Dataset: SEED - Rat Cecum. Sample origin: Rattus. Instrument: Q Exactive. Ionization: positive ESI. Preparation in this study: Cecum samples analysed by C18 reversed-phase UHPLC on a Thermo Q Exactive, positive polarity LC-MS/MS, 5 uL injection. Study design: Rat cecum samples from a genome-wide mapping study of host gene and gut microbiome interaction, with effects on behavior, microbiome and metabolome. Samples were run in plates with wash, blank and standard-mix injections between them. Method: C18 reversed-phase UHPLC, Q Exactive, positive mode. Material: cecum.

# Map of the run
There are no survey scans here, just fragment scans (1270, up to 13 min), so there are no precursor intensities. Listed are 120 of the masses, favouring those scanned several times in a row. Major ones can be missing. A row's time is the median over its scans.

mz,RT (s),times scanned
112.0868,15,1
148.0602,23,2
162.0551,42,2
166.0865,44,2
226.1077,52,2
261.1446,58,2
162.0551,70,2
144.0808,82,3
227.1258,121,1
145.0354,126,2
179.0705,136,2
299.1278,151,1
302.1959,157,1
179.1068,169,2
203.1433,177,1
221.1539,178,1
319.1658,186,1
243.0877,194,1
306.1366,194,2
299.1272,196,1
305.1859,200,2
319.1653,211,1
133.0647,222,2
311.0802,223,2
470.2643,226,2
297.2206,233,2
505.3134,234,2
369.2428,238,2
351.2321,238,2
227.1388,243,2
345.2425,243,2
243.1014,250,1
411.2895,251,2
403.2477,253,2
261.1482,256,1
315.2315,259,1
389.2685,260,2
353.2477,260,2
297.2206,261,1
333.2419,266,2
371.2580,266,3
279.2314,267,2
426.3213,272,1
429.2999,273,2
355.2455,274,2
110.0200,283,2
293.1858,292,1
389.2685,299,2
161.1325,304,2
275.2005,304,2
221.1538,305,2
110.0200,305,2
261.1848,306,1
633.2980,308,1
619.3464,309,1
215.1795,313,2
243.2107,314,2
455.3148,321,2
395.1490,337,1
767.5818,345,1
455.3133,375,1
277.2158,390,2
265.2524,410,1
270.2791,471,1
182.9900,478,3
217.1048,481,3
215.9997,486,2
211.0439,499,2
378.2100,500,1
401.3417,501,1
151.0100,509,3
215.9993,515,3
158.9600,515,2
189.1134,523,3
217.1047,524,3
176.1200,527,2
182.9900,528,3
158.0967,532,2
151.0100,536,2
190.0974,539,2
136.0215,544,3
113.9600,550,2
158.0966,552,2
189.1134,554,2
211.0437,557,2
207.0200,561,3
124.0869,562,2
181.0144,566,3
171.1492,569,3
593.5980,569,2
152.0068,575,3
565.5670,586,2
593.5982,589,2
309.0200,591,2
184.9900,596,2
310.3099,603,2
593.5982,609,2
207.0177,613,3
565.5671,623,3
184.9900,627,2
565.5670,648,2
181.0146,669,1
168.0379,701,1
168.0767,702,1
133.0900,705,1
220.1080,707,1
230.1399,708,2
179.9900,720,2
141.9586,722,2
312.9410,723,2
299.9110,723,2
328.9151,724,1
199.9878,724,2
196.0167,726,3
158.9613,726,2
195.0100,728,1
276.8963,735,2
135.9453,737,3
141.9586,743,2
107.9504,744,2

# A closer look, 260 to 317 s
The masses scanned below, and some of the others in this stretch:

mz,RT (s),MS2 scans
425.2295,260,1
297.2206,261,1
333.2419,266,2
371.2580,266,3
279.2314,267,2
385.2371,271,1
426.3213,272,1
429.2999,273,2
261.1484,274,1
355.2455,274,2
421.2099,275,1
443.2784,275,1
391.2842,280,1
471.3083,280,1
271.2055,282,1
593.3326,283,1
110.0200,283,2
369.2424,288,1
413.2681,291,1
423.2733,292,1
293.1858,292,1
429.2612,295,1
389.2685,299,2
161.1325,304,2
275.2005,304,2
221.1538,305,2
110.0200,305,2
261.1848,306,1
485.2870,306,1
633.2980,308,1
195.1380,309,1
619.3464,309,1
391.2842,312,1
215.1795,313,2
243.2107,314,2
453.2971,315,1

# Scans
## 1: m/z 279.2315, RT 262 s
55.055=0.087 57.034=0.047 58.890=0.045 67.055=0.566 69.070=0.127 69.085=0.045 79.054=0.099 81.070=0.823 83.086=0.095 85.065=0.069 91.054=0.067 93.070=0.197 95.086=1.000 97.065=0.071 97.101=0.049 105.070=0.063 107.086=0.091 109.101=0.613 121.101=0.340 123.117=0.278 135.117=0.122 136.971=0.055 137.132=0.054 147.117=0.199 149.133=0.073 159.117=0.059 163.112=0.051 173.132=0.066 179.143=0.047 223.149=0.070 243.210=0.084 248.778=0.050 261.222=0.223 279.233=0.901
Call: The ion is C18H31O2+. Class: Fatty Acyls.
Peak formulas, by exact mass: 279.233 C18H31O2+ precursor; 261.222 C18H29O+ (loss of H2O); 243.210 C18H27+ (loss of 2 H2O); 179.143 C12H19O+; 163.112 C11H15O+; 149.133 C11H17+; 147.117 C11H15+; 137.132 C10H17+; 135.117 C10H15+; 123.117 C9H15+; 121.101 C9H13+; 109.101 C8H13+; 107.086 C8H11+; 105.070 C8H9+; 97.101 C7H13+; 97.065 C6H9O+; 95.086 C7H11+; 93.070 C7H9+; 91.054 C7H7+; 85.065 C5H9O+; 83.086 C6H11+; 81.070 C6H9+; 79.054 C6H7+; 69.070 C5H9+; 67.055 C5H7+; 57.034 C3H5O+; 55.055 C4H7+

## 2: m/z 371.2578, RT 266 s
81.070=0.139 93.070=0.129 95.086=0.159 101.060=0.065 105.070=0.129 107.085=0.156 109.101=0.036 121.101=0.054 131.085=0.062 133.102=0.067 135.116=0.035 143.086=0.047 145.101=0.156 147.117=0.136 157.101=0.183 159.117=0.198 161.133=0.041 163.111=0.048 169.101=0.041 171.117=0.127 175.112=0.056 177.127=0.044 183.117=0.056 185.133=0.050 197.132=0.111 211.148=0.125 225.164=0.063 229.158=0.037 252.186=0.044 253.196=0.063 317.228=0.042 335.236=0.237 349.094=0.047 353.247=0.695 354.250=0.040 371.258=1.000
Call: The ion is C24H35O3+. Class: Steroids and steroid derivatives.
Peak formulas, by exact mass: 371.258 C24H35O3+ precursor; 353.247 C24H33O2+ (loss of H2O); 335.236 C24H31O+ (loss of 2 H2O); 317.228 C24H29+ (loss of 3 H2O); 253.196 C19H25+; 229.158 C16H21O+; 225.164 C17H21+; 211.148 C16H19+; 197.132 C15H17+; 185.133 C14H17+; 183.117 C14H15+; 177.127 C12H17O+; 175.112 C12H15O+; 171.117 C13H15+; 169.101 C13H13+; 163.111 C11H15O+; 161.133 C12H17+; 159.117 C12H15+; 157.101 C12H13+; 147.117 C11H15+; 145.101 C11H13+; 143.086 C11H11+; 135.116 C10H15+; 133.102 C10H13+; 131.085 C10H11+; 121.101 C9H13+; 109.101 C8H13+; 107.085 C8H11+; 105.070 C8H9+; 101.060 C5H9O2+; 95.086 C7H11+; 93.070 C7H9+; 81.070 C6H9+

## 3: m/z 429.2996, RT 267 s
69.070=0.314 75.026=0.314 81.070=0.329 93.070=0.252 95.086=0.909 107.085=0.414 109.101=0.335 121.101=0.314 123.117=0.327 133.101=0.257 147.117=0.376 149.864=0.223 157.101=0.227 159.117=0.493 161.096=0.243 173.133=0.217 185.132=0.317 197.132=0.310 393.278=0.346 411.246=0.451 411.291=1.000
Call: The ion is C27H41O4+.
Peak formulas, by exact mass: 411.291 C27H39O3+ (loss of H2O); 393.278 C27H37O2+ (loss of 2 H2O); 197.132 C15H17+; 185.132 C14H17+; 173.133 C13H17+; 161.096 C11H13O+; 159.117 C12H15+; 157.101 C12H13+; 147.117 C11H15+; 133.101 C10H13+; 123.117 C9H15+; 121.101 C9H13+; 109.101 C8H13+; 107.085 C8H11+; 95.086 C7H11+; 93.070 C7H9+; 81.070 C6H9+; 69.070 C5H9+

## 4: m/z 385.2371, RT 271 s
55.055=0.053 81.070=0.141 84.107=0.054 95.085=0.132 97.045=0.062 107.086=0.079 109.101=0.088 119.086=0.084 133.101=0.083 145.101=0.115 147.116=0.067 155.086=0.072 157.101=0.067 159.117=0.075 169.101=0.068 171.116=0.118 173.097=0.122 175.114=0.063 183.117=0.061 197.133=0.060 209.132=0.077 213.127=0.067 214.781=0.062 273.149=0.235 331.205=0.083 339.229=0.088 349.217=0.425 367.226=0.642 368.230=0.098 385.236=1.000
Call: The ion is C24H33O4+. Class: Steroids and steroid derivatives.
Peak formulas, by exact mass: 385.236 C24H33O4+ precursor; 367.226 C24H31O3+ (loss of H2O); 349.217 C24H29O2+ (loss of 2 H2O); 331.205 C24H27O+ (loss of 3 H2O); 273.149 C17H21O3+; 213.127 C15H17O+; 209.132 C16H17+; 197.133 C15H17+; 183.117 C14H15+; 173.097 C12H13O+; 171.116 C13H15+; 169.101 C13H13+; 159.117 C12H15+; 157.101 C12H13+; 155.086 C12H11+; 147.116 C11H15+; 145.101 C11H13+; 133.101 C10H13+; 119.086 C9H11+; 109.101 C8H13+; 107.086 C8H11+; 95.085 C7H11+; 81.070 C6H9+; 55.055 C4H7+

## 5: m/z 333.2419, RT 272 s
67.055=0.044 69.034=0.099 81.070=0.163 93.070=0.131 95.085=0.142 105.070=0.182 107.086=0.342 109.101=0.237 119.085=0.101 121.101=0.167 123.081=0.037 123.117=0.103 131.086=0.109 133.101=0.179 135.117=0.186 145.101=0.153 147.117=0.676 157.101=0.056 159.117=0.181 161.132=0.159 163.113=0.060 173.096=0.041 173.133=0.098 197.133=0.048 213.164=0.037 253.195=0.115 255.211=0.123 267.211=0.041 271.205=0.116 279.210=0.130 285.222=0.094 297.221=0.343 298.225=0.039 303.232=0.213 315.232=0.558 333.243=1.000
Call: Ion C21H33O3+, likely [M+H]+ of C21H32O3; structure open. Class: Steroids and steroid derivatives.
Peak formulas, by exact mass: 333.243 C21H33O3+ precursor; 315.232 C21H31O2+ (loss of H2O); 303.232 C20H31O2+ (loss of CH2O); 297.221 C21H29O+ (loss of 2 H2O); 285.222 C20H29O+ (loss of CH4O2); 279.210 C21H27+ (loss of 3 H2O); 271.205 C19H27O+ (loss of C2H6O2); 267.211 C20H27+; 255.211 C19H27+ (loss of C2H6O3); 253.195 C19H25+; 213.164 C16H21+; 173.133 C13H17+; 173.096 C12H13O+; 163.113 C11H15O+; 161.132 C12H17+; 159.117 C12H15+; 157.101 C12H13+; 147.117 C11H15+; 145.101 C11H13+; 135.117 C10H15+; 133.101 C10H13+; 131.086 C10H11+; 123.117 C9H15+; 123.081 C8H11O+; 121.101 C9H13+; 119.085 C9H11+; 109.101 C8H13+; 107.086 C8H11+; 105.070 C8H9+; 95.085 C7H11+; 93.070 C7H9+; 81.070 C6H9+; 69.034 C4H5O+; 67.055 C5H7+

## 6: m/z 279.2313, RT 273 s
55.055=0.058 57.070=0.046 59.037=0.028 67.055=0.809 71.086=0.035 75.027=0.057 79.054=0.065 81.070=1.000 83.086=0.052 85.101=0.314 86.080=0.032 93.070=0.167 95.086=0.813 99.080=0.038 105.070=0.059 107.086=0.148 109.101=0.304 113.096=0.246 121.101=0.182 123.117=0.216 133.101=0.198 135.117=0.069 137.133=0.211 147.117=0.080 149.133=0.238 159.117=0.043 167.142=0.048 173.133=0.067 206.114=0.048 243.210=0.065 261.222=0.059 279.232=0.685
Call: The ion is C18H31O2+. Class: Fatty Acyls.
Peak formulas, by exact mass: 279.232 C18H31O2+ precursor; 261.222 C18H29O+ (loss of H2O); 243.210 C18H27+ (loss of 2 H2O); 167.142 C11H19O+; 149.133 C11H17+; 147.117 C11H15+; 137.133 C10H17+; 135.117 C10H15+; 133.101 C10H13+; 123.117 C9H15+; 121.101 C9H13+; 113.096 C7H13O+; 109.101 C8H13+; 107.086 C8H11+; 105.070 C8H9+; 95.086 C7H11+; 93.070 C7H9+; 85.101 C6H13+; 83.086 C6H11+; 81.070 C6H9+; 79.054 C6H7+; 67.055 C5H7+; 57.070 C4H9+; 55.055 C4H7+

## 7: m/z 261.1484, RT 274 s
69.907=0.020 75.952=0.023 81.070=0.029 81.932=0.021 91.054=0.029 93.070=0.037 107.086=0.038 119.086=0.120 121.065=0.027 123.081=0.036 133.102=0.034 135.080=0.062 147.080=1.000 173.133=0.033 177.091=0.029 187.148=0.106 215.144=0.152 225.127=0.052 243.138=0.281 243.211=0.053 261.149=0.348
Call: The ion is C16H21O3+.
Peak formulas, by exact mass: 261.149 C16H21O3+ precursor; 243.138 C16H19O2+ (loss of H2O); 225.127 C16H17O+ (loss of 2 H2O); 215.144 C15H19O+ (loss of CH2O2); 187.148 C14H19+ (loss of C2H2O3); 147.080 C10H11O+; 135.080 C9H11O+; 119.086 C9H11+

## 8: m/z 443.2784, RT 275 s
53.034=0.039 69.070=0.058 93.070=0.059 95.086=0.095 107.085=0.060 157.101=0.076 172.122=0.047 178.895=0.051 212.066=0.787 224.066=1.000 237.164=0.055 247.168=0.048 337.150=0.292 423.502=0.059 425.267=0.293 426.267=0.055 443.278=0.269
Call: Mass differences fit H2O to 425.267. Fragments with one fitting formula: 157.101 C12H13+, 107.085 C8H11+, 95.086 C7H11+, 93.070 C7H9+, 69.070 C5H9+.

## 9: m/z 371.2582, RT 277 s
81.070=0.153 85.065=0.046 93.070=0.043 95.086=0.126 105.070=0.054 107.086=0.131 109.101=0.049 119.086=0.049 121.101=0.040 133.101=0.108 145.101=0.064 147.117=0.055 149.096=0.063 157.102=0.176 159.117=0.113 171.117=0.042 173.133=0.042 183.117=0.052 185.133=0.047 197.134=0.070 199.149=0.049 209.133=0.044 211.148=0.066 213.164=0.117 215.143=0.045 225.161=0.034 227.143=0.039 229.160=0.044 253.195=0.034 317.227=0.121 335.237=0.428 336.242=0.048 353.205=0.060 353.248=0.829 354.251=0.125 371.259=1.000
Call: The ion is C24H35O3+. Class: Steroids and steroid derivatives.
Peak formulas, by exact mass: 371.259 C24H35O3+ precursor; 353.248 C24H33O2+ (loss of H2O); 335.237 C24H31O+ (loss of 2 H2O); 317.227 C24H29+ (loss of 3 H2O); 253.195 C19H25+; 229.160 C16H21O+; 227.143 C16H19O+; 215.143 C15H19O+; 213.164 C16H21+; 211.148 C16H19+; 209.133 C16H17+; 199.149 C15H19+; 185.133 C14H17+; 183.117 C14H15+; 173.133 C13H17+; 171.117 C13H15+; 159.117 C12H15+; 157.102 C12H13+; 149.096 C10H13O+; 147.117 C11H15+; 145.101 C11H13+; 133.101 C10H13+; 121.101 C9H13+; 119.086 C9H11+; 109.101 C8H13+; 107.086 C8H11+; 105.070 C8H9+; 95.086 C7H11+; 93.070 C7H9+; 85.065 C5H9O+; 81.070 C6H9+

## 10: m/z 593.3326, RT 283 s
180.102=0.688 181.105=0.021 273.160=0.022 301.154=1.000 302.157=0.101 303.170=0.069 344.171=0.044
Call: Ion C33H45N4O6+, likely [M+H]+ of C33H44N4O6; structure open. Class: Tetrapyrroles and derivatives.
Peak formulas, by exact mass: 303.170 C17H23N2O3+; 301.154 C17H21N2O3+; 180.102 C10H14NO2+

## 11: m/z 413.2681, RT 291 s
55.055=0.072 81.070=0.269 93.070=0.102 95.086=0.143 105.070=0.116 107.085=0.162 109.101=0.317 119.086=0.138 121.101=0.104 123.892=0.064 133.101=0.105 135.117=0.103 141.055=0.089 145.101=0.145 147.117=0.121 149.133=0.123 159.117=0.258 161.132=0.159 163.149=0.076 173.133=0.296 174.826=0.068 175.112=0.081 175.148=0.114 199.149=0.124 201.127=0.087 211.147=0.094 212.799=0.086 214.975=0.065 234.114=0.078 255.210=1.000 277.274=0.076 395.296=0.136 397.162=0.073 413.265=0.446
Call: The ion is C26H37O4+. Class: Steroids and steroid derivatives.
Peak formulas, by exact mass: 413.265 C26H37O4+ precursor; 255.210 C19H27+; 201.127 C14H17O+; 199.149 C15H19+; 175.148 C13H19+; 175.112 C12H15O+; 173.133 C13H17+; 161.132 C12H17+; 159.117 C12H15+; 149.133 C11H17+; 147.117 C11H15+; 145.101 C11H13+; 141.055 C7H9O3+; 135.117 C10H15+; 133.101 C10H13+; 121.101 C9H13+; 119.086 C9H11+; 109.101 C8H13+; 107.085 C8H11+; 105.070 C8H9+; 95.086 C7H11+; 93.070 C7H9+; 81.070 C6H9+; 55.055 C4H7+

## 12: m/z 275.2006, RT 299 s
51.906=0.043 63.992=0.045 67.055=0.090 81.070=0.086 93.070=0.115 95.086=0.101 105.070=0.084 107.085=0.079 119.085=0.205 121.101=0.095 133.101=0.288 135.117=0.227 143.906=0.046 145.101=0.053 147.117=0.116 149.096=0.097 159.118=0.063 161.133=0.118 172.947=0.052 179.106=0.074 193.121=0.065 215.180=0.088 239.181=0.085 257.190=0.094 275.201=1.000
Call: The ion is C18H27O2+.
Peak formulas, by exact mass: 275.201 C18H27O2+ precursor; 257.190 C18H25O+ (loss of H2O); 215.180 C16H23+ (loss of C2H4O2); 193.121 C12H17O2+ (loss of C6H10); 179.106 C11H15O2+ (loss of C7H12); 161.133 C12H17+; 149.096 C10H13O+; 147.117 C11H15+; 145.101 C11H13+; 135.117 C10H15+; 133.101 C10H13+; 121.101 C9H13+; 119.085 C9H11+; 107.085 C8H11+; 105.070 C8H9+; 95.086 C7H11+; 93.070 C7H9+; 81.070 C6H9+; 67.055 C5H7+

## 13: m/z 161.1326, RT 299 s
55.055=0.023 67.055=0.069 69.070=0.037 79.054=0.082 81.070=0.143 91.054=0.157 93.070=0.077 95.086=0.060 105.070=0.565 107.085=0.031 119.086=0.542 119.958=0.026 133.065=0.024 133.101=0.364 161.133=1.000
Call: The ion is C12H17+.
Peak formulas, by exact mass: 161.133 C12H17+ precursor; 133.101 C10H13+ (loss of C2H4); 119.086 C9H11+ (loss of C3H6); 107.085 C8H11+ (loss of C4H6); 105.070 C8H9+ (loss of C4H8); 95.086 C7H11+ (loss of C5H6); 93.070 C7H9+ (loss of C5H8); 91.054 C7H7+ (loss of C5H10); 81.070 C6H9+ (loss of C6H8); 79.054 C6H7+ (loss of C6H10); 69.070 C5H9+ (loss of C7H8); 67.055 C5H7+ (loss of C7H10); 55.055 C4H7+

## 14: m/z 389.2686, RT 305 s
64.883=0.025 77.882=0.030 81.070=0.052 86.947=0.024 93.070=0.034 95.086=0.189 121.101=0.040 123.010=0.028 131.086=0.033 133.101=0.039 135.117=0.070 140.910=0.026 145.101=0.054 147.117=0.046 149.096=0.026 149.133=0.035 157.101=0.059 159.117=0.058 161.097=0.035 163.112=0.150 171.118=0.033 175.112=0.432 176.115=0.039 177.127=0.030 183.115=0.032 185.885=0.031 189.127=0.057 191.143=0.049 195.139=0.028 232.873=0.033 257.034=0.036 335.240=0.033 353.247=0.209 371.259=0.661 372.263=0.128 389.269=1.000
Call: Ion C24H37O4+, likely [M+H]+ of C24H36O4; structure open. Class: Steroids and steroid derivatives.
Chance of each structure for C24H36O4 [M+H]+: 3beta-Hydroxy-7-oxochol-5-en-24-oic Acid, CC(CCC(=O)O)C1CCC2C3C(=O)C=C4CC(O)CCC4(C)C3CCC12C (0.44); 3beta-Hydroxy-11-oxo-5beta-chol-8-en-24-oic Acid, CC(CCC(=O)O)C1CCC2C3=C(C(=O)CC21C)C1(C)CCC(O)CC1CC3 (0.09); CC(CCC(=O)O)C1CCC2C3CC(=O)C4CC(O)CCC4(C)C3=CCC12C (in silico) (0.05); none of these (0.42)
Peak formulas, by exact mass: 389.269 C24H37O4+ precursor; 371.259 C24H35O3+ (loss of H2O); 353.247 C24H33O2+ (loss of 2 H2O); 191.143 C13H19O+; 189.127 C13H17O+; 177.127 C12H17O+; 175.112 C12H15O+; 163.112 C11H15O+; 161.097 C11H13O+; 159.117 C12H15+; 157.101 C12H13+; 149.133 C11H17+; 147.117 C11H15+; 145.101 C11H13+; 135.117 C10H15+; 133.101 C10H13+; 131.086 C10H11+; 121.101 C9H13+; 95.086 C7H11+; 93.070 C7H9+; 81.070 C6H9+

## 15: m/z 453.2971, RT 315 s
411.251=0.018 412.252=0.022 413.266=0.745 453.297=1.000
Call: The ion is C27H42NaO4+. Class: Steroids and steroid derivatives. This ion alone may not settle the call.
Peak formulas, by exact mass: 453.297 C27H42NaO4+ precursor; 413.266 C24H38NaO4+ (loss of C3H4)

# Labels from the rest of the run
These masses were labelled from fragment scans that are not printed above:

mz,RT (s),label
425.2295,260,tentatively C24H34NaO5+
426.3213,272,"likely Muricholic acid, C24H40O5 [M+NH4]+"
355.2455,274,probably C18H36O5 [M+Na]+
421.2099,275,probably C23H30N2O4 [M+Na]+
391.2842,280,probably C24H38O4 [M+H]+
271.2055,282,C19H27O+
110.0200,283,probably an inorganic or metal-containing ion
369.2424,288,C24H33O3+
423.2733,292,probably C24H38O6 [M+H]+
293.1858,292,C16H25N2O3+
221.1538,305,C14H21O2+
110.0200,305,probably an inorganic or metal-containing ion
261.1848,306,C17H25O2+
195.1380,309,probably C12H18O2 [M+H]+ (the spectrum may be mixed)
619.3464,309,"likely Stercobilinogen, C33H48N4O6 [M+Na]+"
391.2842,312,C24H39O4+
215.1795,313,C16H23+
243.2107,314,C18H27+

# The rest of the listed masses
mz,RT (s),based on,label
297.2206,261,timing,probably [M+H-2H2O]+ of the molecule that gives 333.2419 (C21H32O3)
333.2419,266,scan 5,probably C21H32O3 [M+H]+
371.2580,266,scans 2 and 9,C24H35O3+
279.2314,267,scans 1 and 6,C18H31O2+
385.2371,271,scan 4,C24H33O4+
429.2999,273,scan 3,C27H41O4+
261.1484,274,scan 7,C16H21O3+
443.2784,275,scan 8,unassigned
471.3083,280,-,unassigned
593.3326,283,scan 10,probably C33H44N4O6 [M+H]+
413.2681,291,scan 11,C26H37O4+
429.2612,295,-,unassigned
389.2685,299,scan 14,probably C24H36O4 [M+H]+
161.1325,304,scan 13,C12H17+
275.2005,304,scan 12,C18H27O2+
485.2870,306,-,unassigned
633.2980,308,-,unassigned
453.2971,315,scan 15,probably C27H42NaO4+

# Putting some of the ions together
- At 266 s, 2 masses probably come from one molecule, C21H32O3: 333.2419 [M+H]+ and 297.2206 [M+H-2H2O]+.